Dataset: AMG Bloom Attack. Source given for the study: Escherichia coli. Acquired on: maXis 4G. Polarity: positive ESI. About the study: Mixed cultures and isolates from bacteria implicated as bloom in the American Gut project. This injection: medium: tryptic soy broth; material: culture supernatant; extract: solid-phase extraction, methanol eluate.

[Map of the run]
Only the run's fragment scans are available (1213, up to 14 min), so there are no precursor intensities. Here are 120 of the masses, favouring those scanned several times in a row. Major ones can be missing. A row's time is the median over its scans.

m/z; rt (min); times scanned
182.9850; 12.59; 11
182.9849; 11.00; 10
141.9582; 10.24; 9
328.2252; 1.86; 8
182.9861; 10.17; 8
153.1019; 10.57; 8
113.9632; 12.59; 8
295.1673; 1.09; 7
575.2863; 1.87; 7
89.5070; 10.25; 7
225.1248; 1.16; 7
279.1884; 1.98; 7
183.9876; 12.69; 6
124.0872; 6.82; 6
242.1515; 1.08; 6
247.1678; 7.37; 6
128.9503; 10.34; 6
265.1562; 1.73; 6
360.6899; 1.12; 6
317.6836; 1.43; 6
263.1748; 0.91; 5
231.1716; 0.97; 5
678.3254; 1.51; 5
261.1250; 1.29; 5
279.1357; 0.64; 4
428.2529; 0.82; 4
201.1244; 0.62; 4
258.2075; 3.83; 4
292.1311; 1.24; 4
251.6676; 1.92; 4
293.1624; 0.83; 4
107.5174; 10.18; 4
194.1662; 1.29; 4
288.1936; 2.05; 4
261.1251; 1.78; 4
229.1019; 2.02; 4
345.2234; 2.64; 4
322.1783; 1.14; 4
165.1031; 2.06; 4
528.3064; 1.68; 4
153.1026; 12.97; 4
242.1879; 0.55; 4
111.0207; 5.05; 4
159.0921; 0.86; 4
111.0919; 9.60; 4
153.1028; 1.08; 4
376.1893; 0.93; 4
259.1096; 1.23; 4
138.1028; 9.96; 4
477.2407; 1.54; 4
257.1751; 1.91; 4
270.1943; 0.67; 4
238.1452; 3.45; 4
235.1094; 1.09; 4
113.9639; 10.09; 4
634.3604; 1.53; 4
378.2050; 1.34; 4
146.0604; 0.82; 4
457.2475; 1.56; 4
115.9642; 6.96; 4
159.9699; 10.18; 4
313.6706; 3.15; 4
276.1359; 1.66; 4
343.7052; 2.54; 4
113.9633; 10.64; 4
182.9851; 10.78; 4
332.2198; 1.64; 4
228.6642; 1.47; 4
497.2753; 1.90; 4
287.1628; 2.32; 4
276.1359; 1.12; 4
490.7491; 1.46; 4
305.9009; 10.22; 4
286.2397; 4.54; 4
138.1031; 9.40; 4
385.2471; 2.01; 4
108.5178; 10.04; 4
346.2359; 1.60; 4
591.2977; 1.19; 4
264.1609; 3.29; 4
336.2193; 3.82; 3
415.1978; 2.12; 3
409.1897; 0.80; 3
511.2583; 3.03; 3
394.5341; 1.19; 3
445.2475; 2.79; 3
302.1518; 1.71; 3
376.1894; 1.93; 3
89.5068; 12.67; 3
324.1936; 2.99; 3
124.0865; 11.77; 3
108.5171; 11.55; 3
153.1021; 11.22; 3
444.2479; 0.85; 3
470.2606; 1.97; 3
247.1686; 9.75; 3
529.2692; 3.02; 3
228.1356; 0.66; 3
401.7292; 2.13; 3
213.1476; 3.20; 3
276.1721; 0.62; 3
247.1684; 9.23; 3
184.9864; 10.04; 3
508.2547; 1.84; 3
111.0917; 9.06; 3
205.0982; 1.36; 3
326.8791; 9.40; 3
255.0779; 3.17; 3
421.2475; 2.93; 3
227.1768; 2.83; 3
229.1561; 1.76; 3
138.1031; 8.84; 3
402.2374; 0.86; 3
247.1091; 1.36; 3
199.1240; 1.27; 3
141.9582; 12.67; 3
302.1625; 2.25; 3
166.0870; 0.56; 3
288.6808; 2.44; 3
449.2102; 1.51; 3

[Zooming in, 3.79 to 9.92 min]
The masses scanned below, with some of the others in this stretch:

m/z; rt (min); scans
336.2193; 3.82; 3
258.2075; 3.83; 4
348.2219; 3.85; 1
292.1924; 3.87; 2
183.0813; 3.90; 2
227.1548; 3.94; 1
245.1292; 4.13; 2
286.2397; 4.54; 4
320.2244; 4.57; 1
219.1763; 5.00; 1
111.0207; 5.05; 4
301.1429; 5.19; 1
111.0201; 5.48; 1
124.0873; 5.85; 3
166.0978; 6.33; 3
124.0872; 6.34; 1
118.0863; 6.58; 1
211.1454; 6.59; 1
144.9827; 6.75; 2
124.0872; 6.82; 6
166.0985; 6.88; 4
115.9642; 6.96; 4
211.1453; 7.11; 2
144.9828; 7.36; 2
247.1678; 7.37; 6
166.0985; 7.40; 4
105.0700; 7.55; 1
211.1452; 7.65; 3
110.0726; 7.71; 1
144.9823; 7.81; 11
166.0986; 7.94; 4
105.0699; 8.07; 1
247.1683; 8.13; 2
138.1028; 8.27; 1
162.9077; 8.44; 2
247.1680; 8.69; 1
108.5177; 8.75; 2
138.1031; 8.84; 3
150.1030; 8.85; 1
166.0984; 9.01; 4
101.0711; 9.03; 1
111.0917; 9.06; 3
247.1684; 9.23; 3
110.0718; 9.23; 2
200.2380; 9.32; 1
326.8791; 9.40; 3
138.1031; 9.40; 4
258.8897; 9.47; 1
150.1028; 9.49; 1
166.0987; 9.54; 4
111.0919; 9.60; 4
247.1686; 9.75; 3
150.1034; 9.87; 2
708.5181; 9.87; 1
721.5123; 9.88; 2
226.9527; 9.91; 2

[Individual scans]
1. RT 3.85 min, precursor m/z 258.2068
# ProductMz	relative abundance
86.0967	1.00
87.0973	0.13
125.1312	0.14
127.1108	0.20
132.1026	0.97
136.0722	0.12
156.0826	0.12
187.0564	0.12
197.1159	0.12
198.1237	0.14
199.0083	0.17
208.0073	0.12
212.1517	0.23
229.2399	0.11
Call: Ion C14H28NO3+, likely [M+H]+ of C14H27NO3; structure open. Estimated probability 0.93. Class: Carboxylic acids and derivatives.
Peak assignments: m/z 132.1026 C6H14NO2+; m/z 127.1108 C8H15O+; m/z 125.1312 C9H17+; m/z 86.0967 C5H12N+

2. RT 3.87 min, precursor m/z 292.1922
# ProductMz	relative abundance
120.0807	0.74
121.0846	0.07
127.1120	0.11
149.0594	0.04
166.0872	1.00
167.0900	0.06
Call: Phe-C8:0, C17H25NO3, [M+H]+, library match (level 2). SMILES CCCCCCCC(=O)NC(Cc1ccccc1)C(=O)O.
Peak assignments: m/z 166.0872 C9H12NO2+ from *NC(Cc1ccccc1)C(=O)O; m/z 149.0594 C9H9O2+ from *C(Cc1ccccc1)C(=O)O; m/z 127.1120 C8H15O+ from *C(=O)CCCCCCC; m/z 120.0807 C8H10N+ phenylalanine immonium

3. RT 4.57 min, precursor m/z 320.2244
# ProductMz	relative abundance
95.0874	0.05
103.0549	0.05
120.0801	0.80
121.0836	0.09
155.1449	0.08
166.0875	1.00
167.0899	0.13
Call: Formula C19H29NO3, ion [M+H]+. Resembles Phe-C10:0 (OC(=O)C(Cc1ccccc1)NC(=O)CCCCCCCCC) but not peak for peak; possibly an isomer.
Peak assignments: m/z 166.0875 C9H12NO2+; m/z 155.1449 C10H19O+; m/z 120.0801 C8H10N+; m/z 103.0549 C8H7+; m/z 95.0874 C7H11+

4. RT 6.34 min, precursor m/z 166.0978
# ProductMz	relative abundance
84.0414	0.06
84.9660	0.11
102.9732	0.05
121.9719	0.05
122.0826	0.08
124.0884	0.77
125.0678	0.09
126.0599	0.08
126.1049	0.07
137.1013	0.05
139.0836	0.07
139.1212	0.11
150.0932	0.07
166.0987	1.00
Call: Composition C8H12N3O+; not identified further. A better scan would help confirm this.

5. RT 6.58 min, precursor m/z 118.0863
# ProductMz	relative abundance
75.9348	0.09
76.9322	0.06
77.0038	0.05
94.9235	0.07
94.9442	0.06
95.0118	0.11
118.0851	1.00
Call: Best ion formula, uncertain: C5H12NO2+.

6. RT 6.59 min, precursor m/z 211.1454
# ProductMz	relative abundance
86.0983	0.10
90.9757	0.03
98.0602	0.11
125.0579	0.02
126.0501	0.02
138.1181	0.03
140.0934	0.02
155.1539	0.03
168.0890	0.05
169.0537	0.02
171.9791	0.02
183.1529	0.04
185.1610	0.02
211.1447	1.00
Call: Composition C11H19N2O2+; not identified further. A better scan would help confirm this.

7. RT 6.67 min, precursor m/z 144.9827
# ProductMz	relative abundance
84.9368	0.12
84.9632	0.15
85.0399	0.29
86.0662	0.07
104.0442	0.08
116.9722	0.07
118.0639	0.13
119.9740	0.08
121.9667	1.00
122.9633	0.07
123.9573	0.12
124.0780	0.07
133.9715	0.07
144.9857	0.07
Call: Best ion formula, uncertain: C5H2N2NaS+. A better scan would help confirm this. Some main peaks are unassigned, so the spectrum may be mixed.

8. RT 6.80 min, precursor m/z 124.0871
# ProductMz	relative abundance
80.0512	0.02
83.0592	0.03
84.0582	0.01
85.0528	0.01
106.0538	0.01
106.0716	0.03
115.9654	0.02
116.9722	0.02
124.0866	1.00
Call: Composition C6H10N3+; not identified further. A better scan would help confirm this.

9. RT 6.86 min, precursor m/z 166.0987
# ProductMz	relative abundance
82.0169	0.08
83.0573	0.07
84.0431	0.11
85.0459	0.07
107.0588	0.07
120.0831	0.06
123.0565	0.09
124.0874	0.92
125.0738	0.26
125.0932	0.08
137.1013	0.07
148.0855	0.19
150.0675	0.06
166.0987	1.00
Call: Ion C8H12N3O+, likely [M+H]+ of C8H11N3O; structure open. A better scan would help confirm this. Estimated probability 0.81.
Peak assignments: m/z 166.0987 C8H12N3O+ (precursor); m/z 150.0675 C7H8N3O+ (loss of CH4); m/z 124.0874 C6H10N3+ (loss of C2H2O); m/z 123.0565 C6H7N2O+ (loss of C2H5N); m/z 84.0431 C4H6NO+ (loss of C4H6N2)

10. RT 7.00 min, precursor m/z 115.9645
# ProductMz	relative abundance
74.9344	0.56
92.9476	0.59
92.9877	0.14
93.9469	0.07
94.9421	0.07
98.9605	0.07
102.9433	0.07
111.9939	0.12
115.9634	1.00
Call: Reads as inorganic or metal-containing ion. Estimated probability 0.80.

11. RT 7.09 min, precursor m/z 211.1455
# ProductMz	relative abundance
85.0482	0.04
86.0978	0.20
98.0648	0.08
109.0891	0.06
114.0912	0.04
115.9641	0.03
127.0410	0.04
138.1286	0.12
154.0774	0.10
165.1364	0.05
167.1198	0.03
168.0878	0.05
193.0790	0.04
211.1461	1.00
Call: [M+H]+ of C11H18N2O2; a weak lead is Cyclo(proline-leucine), CC(C)CC1NC(=O)C2CCCN2C1=O or something close to it.

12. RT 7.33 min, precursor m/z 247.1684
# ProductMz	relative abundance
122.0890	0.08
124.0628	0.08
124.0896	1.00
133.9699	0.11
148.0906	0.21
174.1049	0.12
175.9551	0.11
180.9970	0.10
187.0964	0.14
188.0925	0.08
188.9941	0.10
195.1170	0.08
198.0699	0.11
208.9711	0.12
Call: Best ion formula, uncertain: C16H23O2+. Estimated probability 0.53.
Peak assignments: m/z 195.1170 C15H15+

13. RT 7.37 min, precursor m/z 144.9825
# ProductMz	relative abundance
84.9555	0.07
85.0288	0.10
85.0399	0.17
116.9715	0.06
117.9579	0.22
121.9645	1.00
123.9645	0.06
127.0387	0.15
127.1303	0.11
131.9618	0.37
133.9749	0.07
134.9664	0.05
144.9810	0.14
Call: Best ion formula, uncertain: C5H2N2NaS+. A better scan would help confirm this. Some main peaks are unassigned, so the spectrum may be mixed.

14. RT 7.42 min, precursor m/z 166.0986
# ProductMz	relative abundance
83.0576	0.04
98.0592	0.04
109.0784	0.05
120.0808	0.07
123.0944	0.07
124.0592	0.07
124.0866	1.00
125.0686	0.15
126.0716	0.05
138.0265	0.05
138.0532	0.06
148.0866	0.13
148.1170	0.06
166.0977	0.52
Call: Ion C8H12N3O+, likely [M+H]+ of C8H11N3O; structure open. A better scan would help confirm this. Estimated probability 0.83.
Peak assignments: m/z 166.0977 C8H12N3O+ (precursor); m/z 148.0866 C8H10N3+ (loss of H2O); m/z 124.0866 C6H10N3+ (loss of C2H2O); m/z 98.0592 C5H8NO+ (loss of C3H4N2)
Chance of each structure for C8H11N3O [M+H]+: CC(=O)Nc1cnc(C)nc1C (in silico) (0.06); N-(2,5-dimethylpyrimidin-4-yl)acetamide, CC(=O)Nc1nc(C)ncc1C (in silico) (0.05); N-(4,6-dimethylpyrimidin-2-yl)acetamide, CC(=O)Nc1nc(C)cc(C)n1 (0.05); 1-(4,6-dimethyl-1,3,5-triazin-2-yl)propan-2-one, CC(=O)Cc1nc(C)nc(C)n1 (0.05); other (0.79)

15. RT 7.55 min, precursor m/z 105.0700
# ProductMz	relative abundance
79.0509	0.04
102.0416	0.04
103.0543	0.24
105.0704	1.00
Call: Composition C8H9+; not identified further.

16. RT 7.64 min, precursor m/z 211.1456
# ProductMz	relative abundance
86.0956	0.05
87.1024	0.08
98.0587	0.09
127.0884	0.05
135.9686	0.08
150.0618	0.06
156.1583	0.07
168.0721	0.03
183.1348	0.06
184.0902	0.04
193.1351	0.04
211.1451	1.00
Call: Composition C11H19N2O2+; not identified further. A better scan would help confirm this.

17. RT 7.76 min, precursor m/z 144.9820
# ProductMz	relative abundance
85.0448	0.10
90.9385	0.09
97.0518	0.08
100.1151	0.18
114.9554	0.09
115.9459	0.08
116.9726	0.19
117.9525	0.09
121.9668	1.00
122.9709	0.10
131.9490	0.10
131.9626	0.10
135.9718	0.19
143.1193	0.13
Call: Best ion formula, uncertain: C5H2N2NaS+. A better scan would help confirm this. Some main peaks are unassigned, so the spectrum may be mixed.

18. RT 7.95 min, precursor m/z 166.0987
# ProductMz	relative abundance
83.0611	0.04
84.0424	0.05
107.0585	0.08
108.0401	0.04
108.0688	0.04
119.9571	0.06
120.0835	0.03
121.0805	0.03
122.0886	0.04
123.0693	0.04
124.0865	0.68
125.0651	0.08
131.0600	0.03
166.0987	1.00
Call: Ion C8H12N3O+, likely [M+H]+ of C8H11N3O; structure open. A better scan would help confirm this. Estimated probability 0.77.
Peak assignments: m/z 166.0987 C8H12N3O+ (precursor); m/z 131.0600 C8H7N2+ (loss of H2O + NH3); m/z 124.0865 C6H10N3+ (loss of C2H2O); m/z 83.0611 C4H7N2+ (loss of C4H5NO)

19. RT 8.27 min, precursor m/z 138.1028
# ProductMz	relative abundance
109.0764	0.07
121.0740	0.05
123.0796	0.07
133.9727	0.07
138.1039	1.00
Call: Ion C7H12N3+, likely [M+H]+ of C7H11N3; structure open. Estimated probability 0.94.
Peak assignments: m/z 138.1039 C7H12N3+ (precursor); m/z 109.0764 C6H9N2+ (loss of CH3N)
Chance of each structure for C7H11N3 [M+H]+: 2,4,6-triaminotoluene, Cc1c(N)cc(N)cc1N (0.10); other (0.90)

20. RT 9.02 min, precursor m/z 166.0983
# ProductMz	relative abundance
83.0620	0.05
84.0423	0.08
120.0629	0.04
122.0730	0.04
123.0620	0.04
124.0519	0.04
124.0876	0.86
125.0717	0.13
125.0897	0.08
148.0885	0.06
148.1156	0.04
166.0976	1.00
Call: Ion C8H12N3O+, likely [M+H]+ of C8H11N3O; structure open. Estimated probability 0.95. Class: Organonitrogen compounds.
Peak assignments: m/z 166.0976 C8H12N3O+ (precursor); m/z 148.0885 C8H10N3+ (loss of H2O); m/z 125.0717 C6H9N2O+ (loss of C2H3N); m/z 124.0876 C6H10N3+ (loss of C2H2O); m/z 124.0519 C5H6N3O+ (loss of C3H6); m/z 83.0620 C4H7N2+ (loss of C4H5NO)
Chance of each structure for C8H11N3O [M+H]+: N-(4,6-dimethylpyrimidin-2-yl)acetamide, CC(=O)Nc1nc(C)cc(C)n1 (0.05); N-(2,5-dimethylpyrimidin-4-yl)acetamide, CC(=O)Nc1nc(C)ncc1C (in silico) (0.05); other (0.90)

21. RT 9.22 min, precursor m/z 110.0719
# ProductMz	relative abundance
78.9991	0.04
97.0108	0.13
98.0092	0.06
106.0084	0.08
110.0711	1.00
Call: Best ion formula, uncertain: C5H8N3+. A better scan would help confirm this.

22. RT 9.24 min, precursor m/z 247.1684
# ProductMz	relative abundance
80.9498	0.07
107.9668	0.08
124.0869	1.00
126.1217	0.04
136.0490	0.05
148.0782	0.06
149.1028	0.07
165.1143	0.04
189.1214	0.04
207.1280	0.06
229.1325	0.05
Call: Best ion formula, uncertain: C12H19N6+. Estimated probability 0.73.
Peak assignments: m/z 165.1143 C8H13N4+ (loss of C4H6N2); m/z 124.0869 C6H10N3+

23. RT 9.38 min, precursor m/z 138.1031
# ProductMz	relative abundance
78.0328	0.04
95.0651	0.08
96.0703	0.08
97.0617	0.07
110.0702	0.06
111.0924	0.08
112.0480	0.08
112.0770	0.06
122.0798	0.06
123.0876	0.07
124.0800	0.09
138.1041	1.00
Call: Composition C7H12N3+; not identified further. A better scan would help confirm this.

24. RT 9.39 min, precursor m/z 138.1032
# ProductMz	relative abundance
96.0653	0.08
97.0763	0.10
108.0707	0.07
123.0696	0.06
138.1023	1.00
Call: Best ion formula, uncertain: C7H12N3+.

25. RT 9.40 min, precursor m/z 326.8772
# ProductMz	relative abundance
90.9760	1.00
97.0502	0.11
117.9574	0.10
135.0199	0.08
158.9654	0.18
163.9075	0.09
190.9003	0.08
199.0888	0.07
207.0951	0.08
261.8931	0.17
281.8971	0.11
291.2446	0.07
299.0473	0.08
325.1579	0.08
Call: Likely salt cluster ion: C2H6O6Cl2Na4K+. A better scan would help confirm this. Estimated probability 0.95.

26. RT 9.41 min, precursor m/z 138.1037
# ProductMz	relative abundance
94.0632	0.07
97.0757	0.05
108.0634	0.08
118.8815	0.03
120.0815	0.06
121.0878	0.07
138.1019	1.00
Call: Best ion formula, uncertain: C7H12N3+. A better scan would help confirm this.

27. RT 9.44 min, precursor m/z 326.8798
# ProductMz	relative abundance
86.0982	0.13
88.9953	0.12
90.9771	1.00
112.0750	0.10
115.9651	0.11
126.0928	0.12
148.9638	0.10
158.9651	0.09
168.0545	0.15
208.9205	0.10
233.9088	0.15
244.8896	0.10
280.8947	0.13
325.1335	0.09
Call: Likely salt cluster ion: C2H6O6Cl2Na4K+. A better scan would help confirm this. Estimated probability 0.86.

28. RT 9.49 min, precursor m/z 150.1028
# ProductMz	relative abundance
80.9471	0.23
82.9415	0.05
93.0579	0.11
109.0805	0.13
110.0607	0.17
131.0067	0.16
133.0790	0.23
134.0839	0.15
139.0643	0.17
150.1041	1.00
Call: Best ion formula, uncertain: C8H12N3+. A better scan would help confirm this.

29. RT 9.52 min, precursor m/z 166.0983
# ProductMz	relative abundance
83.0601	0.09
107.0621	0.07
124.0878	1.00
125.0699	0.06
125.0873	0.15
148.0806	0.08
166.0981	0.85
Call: Ion C8H12N3O+, likely [M+H]+ of C8H11N3O; structure open. Estimated probability 0.92. Class: Organonitrogen compounds. A better scan would help confirm this.
Peak assignments: m/z 166.0981 C8H12N3O+ (precursor); m/z 125.0699 C6H9N2O+ (loss of C2H3N); m/z 124.0878 C6H10N3+ (loss of C2H2O); m/z 107.0621 C6H7N2+ (loss of C2H5NO); m/z 83.0601 C4H7N2+ (loss of C4H5NO)
Chance of each structure for C8H11N3O [M+H]+: N-(2,5-dimethylpyrimidin-4-yl)acetamide, CC(=O)Nc1nc(C)ncc1C (in silico) (0.07); N-(2,6-dimethylpyrimidin-4-yl)acetamide, CC(=O)Nc1cc(C)nc(C)n1 (in silico) (0.06); N-(4,6-dimethylpyrimidin-2-yl)acetamide, CC(=O)Nc1nc(C)cc(C)n1 (0.05); other (0.82)

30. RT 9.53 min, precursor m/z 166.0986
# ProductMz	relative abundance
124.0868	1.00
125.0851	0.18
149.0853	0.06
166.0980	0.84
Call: Ion C8H12N3O+, likely [M+H]+ of C8H11N3O; structure open. Estimated probability 0.91. Class: Organonitrogen compounds. A better scan would help confirm this.
Peak assignments: m/z 166.0980 C8H12N3O+ (precursor); m/z 124.0868 C6H10N3+ (loss of C2H2O)
Chance of each structure for C8H11N3O [M+H]+: N-(2,5-dimethylpyrimidin-4-yl)acetamide, CC(=O)Nc1nc(C)ncc1C (in silico) (0.07); N-(2,6-dimethylpyrimidin-4-yl)acetamide, CC(=O)Nc1cc(C)nc(C)n1 (in silico) (0.06); N-(4,6-dimethylpyrimidin-2-yl)acetamide, CC(=O)Nc1nc(C)cc(C)n1 (0.05); other (0.82)

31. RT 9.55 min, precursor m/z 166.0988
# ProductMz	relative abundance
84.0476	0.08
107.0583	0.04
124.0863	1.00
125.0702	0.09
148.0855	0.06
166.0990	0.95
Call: Ion C8H12N3O+, likely [M+H]+ of C8H11N3O; structure open. Estimated probability 0.81.
Peak assignments: m/z 166.0990 C8H12N3O+ (precursor); m/z 125.0702 C6H9N2O+ (loss of C2H3N); m/z 124.0863 C6H10N3+ (loss of C2H2O)
Chance of each structure for C8H11N3O [M+H]+: N-(2,4-diaminophenyl)acetamide, CC(=O)Nc1ccc(N)cc1N (0.06); CC(=O)Nc1ccc(C)c(N)n1 (in silico) (0.05); CC(=O)Nc1nc(N)ccc1C (in silico) (0.04); CC(=O)Nc1cc(C)cc(N)n1 (in silico) (0.04); other (0.81)

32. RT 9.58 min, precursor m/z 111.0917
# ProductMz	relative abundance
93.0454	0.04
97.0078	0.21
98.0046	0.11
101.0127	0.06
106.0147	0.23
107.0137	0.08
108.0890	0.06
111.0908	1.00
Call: Best ion formula, uncertain: C6H11N2+.

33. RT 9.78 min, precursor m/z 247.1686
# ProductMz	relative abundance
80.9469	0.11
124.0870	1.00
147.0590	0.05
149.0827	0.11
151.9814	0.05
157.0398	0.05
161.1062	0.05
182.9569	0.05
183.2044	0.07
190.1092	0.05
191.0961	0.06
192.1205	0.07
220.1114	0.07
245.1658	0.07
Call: Best ion formula, uncertain: C12H19N6+. A better scan would help confirm this. Estimated probability 0.90.
Peak assignments: m/z 190.1092 C9H12N5+ (loss of C3H7N); m/z 161.1062 C10H13N2+ (loss of C2H6N4); m/z 149.0827 C7H9N4+ (loss of C5H10N2); m/z 124.0870 C6H10N3+

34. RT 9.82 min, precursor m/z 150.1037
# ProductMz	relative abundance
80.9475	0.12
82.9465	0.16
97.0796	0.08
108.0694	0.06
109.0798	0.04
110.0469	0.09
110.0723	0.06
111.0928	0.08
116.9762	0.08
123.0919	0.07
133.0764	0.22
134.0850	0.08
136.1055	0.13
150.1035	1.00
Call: Best ion formula, uncertain: C8H12N3+. A better scan would help confirm this.

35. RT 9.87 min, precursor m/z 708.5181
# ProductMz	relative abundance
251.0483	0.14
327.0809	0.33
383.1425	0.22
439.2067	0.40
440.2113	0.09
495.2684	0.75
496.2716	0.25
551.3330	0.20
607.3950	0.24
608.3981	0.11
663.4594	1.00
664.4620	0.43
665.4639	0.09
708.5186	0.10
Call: Ranked ion formulas (unconfirmed): C37H75NO9P+ 0.41. Mass differences fit C2H7N to 663.4594.

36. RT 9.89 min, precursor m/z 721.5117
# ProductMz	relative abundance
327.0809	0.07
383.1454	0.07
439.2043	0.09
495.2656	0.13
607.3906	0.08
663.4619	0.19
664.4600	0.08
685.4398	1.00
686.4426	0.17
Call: Best ion formula, uncertain: C44H70N2O4P+. This ion alone may not settle the call. Some main peaks are unassigned, so the spectrum may be mixed.

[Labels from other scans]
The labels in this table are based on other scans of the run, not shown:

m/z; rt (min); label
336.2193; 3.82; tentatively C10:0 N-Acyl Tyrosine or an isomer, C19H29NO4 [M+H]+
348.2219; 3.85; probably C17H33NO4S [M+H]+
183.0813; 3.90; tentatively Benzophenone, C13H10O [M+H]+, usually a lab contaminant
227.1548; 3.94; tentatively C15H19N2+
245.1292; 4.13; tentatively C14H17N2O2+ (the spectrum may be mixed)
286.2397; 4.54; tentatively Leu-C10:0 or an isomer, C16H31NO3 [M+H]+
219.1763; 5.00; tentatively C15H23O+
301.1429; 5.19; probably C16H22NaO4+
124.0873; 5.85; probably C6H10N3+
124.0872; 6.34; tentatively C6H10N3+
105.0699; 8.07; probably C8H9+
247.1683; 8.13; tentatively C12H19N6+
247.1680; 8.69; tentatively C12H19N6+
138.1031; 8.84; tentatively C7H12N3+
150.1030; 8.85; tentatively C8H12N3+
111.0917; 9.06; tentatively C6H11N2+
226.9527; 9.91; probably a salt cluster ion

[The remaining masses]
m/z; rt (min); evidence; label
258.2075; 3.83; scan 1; probably C14H27NO3 [M+H]+
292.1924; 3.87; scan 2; putatively Phe-C8:0, C17H25NO3 [M+H]+
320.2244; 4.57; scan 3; tentatively Phe-C10:0 or an isomer, C19H29NO3 [M+H]+
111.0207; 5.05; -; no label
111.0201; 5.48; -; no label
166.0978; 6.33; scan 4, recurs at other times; probably C8H12N3O+ (perhaps background, or a peak's tail)
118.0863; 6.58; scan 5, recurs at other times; tentatively C5H12NO2+ (perhaps background, or a peak's tail)
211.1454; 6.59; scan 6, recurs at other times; probably C11H19N2O2+ (perhaps background, or a peak's tail)
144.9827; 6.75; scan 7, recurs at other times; tentatively C5H2N2NaS+ (the spectrum may be mixed) (perhaps background, or a peak's tail)
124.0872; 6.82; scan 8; probably C6H10N3+
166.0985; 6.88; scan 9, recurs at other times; probably C8H11N3O [M+H]+ (perhaps background, or a peak's tail)
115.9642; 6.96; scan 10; probably an inorganic or metal-containing ion
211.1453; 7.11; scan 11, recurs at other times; tentatively Cyclo(proline-leucine) or an isomer, C11H18N2O2 [M+H]+ (perhaps background, or a peak's tail)
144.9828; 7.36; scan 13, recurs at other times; tentatively C5H2N2NaS+ (the spectrum may be mixed) (perhaps background, or a peak's tail)
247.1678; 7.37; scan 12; tentatively C16H23O2+
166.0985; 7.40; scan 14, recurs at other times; probably C8H11N3O [M+H]+ (perhaps background, or a peak's tail)
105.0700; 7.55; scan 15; probably C8H9+
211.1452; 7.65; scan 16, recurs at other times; probably C11H19N2O2+ (perhaps background, or a peak's tail)
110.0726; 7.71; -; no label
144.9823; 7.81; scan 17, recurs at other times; tentatively C5H2N2NaS+ (the spectrum may be mixed) (perhaps background, or a peak's tail)
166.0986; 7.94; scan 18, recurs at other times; probably C8H11N3O [M+H]+ (perhaps background, or a peak's tail)
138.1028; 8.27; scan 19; probably C7H11N3 [M+H]+
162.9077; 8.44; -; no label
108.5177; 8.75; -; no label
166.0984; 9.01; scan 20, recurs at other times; probably C8H11N3O [M+H]+ (perhaps background, or a peak's tail)
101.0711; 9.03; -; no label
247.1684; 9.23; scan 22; tentatively C12H19N6+
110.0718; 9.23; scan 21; tentatively C5H8N3+
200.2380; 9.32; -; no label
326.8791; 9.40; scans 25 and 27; probably a salt cluster ion
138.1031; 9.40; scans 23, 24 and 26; probably C7H12N3+
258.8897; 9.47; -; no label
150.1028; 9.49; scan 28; tentatively C8H12N3+
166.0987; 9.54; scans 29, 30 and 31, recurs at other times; probably C8H11N3O [M+H]+ (perhaps background, or a peak's tail)
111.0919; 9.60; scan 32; tentatively C6H11N2+
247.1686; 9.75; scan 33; tentatively C12H19N6+
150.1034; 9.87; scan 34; tentatively C8H12N3+
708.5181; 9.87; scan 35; no label
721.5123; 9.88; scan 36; tentatively C44H70N2O4P+ (the spectrum may be mixed)